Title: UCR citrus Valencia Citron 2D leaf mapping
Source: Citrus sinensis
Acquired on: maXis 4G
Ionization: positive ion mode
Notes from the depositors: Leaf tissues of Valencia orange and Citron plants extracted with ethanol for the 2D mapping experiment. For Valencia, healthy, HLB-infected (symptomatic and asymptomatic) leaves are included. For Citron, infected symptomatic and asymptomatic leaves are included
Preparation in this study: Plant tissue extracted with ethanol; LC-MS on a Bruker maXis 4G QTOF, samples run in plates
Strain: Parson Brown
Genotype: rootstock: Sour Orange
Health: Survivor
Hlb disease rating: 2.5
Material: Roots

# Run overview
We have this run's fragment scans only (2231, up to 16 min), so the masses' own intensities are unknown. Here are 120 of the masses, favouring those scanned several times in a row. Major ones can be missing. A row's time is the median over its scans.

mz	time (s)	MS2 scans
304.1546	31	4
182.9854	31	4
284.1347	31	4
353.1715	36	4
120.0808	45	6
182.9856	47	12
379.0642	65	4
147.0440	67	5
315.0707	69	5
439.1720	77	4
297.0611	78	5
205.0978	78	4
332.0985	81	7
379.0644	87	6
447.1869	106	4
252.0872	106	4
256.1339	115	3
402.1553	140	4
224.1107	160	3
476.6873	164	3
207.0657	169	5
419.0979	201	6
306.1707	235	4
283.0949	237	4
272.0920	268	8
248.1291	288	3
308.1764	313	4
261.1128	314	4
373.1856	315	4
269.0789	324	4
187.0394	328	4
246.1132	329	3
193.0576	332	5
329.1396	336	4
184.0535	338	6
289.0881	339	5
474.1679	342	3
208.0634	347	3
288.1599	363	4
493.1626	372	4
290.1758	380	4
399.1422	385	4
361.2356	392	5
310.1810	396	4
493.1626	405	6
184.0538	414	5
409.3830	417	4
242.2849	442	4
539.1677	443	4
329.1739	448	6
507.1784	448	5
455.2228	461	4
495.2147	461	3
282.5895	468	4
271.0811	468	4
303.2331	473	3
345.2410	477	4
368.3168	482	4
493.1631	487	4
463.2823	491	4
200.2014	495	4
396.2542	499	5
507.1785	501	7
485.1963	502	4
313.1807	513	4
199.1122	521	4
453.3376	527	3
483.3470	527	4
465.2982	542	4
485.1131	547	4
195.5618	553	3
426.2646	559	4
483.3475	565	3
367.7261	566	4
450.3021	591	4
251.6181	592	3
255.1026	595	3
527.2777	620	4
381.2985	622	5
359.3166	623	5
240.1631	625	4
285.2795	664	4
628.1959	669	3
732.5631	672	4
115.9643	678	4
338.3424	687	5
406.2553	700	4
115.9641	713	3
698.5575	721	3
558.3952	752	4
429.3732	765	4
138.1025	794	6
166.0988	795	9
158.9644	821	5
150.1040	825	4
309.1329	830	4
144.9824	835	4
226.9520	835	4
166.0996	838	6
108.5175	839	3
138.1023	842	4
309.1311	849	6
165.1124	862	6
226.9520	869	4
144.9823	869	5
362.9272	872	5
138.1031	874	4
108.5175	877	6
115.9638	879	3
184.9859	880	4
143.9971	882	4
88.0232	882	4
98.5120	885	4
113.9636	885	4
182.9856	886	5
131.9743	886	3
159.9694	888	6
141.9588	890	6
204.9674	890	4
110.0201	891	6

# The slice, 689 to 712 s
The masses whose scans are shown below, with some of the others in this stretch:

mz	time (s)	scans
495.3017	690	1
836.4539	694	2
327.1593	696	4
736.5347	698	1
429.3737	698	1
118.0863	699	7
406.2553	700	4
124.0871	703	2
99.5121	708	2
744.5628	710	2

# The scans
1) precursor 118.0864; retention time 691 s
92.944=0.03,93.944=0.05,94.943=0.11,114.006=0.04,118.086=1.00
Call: Best ion formula, uncertain: C5H12NO2+.

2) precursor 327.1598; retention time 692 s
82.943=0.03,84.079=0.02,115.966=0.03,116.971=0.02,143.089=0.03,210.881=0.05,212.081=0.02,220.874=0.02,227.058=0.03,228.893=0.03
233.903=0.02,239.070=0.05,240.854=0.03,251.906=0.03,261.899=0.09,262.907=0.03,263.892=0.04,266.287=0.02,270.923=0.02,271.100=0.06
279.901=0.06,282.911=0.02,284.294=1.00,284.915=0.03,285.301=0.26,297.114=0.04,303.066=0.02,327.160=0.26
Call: Best ion formula, uncertain: C20H23O4+. A better scan would help confirm this. Some main peaks are unassigned, so the spectrum may be mixed.

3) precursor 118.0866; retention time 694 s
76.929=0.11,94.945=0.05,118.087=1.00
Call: Best ion formula, uncertain: C5H12NO2+.

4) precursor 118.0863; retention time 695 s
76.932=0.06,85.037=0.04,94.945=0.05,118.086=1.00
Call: Composition C5H12NO2+; not identified further.

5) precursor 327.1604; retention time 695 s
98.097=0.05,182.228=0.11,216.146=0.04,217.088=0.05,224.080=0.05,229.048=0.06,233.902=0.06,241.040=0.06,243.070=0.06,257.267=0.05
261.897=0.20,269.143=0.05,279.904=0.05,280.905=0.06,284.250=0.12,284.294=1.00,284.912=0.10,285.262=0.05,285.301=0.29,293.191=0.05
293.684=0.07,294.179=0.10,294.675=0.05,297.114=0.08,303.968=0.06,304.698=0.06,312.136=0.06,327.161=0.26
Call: Best ion formula, uncertain: C20H23O4+. A better scan would help confirm this. Some main peaks are unassigned, so the spectrum may be mixed.

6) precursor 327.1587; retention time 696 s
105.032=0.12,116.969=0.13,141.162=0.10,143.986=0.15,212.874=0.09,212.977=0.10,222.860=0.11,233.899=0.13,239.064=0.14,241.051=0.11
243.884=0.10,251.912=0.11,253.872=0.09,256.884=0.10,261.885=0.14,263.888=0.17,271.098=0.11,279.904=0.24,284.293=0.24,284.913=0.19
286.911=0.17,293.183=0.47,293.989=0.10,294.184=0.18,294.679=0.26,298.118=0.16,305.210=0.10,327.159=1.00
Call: Best ion formula, uncertain: C20H23O4+. A better scan would help confirm this. Some main peaks are unassigned, so the spectrum may be mixed.

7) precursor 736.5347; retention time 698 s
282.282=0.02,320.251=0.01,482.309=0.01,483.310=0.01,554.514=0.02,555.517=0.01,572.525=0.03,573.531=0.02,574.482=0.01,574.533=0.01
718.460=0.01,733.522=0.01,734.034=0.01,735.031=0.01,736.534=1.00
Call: Tentatively the lipid HexCer 34:2;O3 (C40H75NO9, [M+Na]+). Another ion of the same compound would help confirm this. Confidence 0.53.
Fragment ions: 282.282 = C18H36NO+; 554.514 = C34H68NO4+; 572.525 = C34H70NO5+; 573.531 = C38H69O3+; 574.482 = C34H65NNaO4+; 736.534 = C40H75NNaO9+ (precursor)

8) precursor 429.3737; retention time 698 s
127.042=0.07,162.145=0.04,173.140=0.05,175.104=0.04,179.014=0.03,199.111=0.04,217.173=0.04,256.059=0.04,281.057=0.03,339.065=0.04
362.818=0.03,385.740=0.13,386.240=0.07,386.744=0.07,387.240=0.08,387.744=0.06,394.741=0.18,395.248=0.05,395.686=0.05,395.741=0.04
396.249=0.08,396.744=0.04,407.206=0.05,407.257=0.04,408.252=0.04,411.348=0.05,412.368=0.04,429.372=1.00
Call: Best ion formula, uncertain: C29H49O2+. A better scan would help confirm this.

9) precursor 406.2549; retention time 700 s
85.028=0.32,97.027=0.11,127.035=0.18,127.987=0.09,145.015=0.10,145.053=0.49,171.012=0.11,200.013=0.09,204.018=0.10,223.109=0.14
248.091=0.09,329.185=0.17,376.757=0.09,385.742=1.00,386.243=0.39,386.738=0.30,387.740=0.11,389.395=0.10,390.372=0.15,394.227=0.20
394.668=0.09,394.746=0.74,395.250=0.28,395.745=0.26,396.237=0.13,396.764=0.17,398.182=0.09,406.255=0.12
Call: No annotation.

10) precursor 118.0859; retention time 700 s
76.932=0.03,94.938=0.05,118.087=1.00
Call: Composition C5H12NO2+; not identified further. A better scan would help confirm this.

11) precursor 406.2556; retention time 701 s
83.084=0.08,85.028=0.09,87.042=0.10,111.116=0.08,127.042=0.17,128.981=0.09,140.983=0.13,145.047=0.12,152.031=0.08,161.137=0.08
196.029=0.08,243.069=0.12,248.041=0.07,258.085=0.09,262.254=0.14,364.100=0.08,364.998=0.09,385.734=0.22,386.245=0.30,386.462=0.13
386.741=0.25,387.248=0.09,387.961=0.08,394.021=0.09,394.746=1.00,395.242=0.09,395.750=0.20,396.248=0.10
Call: By mass alone: 111.116 C8H15+, 83.084 C6H11+.

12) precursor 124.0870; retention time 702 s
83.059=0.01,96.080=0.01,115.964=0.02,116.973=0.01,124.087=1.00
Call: Best ion formula, uncertain: C6H10N3+.

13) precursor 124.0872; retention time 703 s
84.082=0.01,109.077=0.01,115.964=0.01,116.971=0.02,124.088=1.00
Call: Best ion formula, uncertain: C6H10N3+.

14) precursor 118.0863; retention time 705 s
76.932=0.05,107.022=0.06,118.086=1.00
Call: Composition C5H12NO2+; not identified further.

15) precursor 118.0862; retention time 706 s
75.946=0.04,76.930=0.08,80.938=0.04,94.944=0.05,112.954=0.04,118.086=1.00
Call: Composition C5H12NO2+; not identified further. A better scan would help confirm this.

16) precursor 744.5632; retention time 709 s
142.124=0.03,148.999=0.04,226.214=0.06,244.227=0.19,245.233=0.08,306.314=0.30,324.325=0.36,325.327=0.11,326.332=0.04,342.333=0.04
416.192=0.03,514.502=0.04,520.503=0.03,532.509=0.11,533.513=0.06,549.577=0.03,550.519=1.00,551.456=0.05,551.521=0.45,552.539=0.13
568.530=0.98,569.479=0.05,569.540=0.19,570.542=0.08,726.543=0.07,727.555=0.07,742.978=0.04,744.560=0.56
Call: C41H78NO10+; most likely C41H77NO10 as [M+H]+. No structure assigned. Confidence 0.87. Likely class: Sphingolipids.
Fragment ions: 244.227 = C14H30NO2+; 306.314 = C21H40N+; 324.325 = C21H42NO+; 532.509 = C35H66NO2+; 550.519 = C35H68NO3+; 551.456 = C30H63O8+; 552.539 = C35H70NO3+; 568.530 = C35H70NO4+; 569.479 = C34H65O6+; 744.560 = C41H78NO10+ (precursor)

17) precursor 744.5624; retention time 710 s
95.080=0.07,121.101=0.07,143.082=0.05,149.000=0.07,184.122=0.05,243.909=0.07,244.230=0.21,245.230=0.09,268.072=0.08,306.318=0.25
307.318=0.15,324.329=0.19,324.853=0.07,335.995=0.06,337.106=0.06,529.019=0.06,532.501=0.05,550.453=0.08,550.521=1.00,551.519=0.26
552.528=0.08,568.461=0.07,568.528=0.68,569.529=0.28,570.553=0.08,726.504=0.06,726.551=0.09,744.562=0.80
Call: Composition C41H78NO10+; not identified further. Confidence 0.90. Likely class: Sphingolipids.
Fragment ions: 121.101 = C9H13+; 244.230 = C14H30NO2+; 306.318 = C21H40N+; 324.329 = C21H42NO+; 550.453 = C33H60NO5+; 550.521 = C35H68NO3+; 551.519 = C39H67O+; 568.461 = C33H62NO6+; 568.528 = C35H70NO4+; 570.553 = C35H72NO4+; 726.551 = C41H76NO9+; 744.562 = C41H78NO10+ (precursor)

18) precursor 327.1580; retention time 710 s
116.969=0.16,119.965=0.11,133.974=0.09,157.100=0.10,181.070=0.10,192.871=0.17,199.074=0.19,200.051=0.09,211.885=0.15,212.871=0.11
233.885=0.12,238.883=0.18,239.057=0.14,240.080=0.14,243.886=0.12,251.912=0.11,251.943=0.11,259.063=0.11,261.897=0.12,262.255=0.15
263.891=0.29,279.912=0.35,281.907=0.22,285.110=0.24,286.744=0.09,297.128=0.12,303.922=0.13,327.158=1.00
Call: Best ion formula, uncertain: C20H23O4+. A better scan would help confirm this. Some main peaks are unassigned, so the spectrum may be mixed.

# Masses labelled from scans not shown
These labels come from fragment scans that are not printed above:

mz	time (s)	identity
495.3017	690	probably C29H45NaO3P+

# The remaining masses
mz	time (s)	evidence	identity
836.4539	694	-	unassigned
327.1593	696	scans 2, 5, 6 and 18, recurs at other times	tentatively C20H23O4+ (the spectrum may be mixed) (perhaps background, or a peak's tail)
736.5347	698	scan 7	tentatively HexCer 34:2;O3, C40H75NO9 [M+Na]+
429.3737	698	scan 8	tentatively C29H49O2+
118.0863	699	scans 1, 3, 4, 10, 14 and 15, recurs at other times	tentatively C5H12NO2+ (perhaps background, or a peak's tail)
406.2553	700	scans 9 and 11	unassigned
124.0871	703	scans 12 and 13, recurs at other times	tentatively C6H10N3+ (perhaps background, or a peak's tail)
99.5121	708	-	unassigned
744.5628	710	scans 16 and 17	probably C41H77NO10 [M+H]+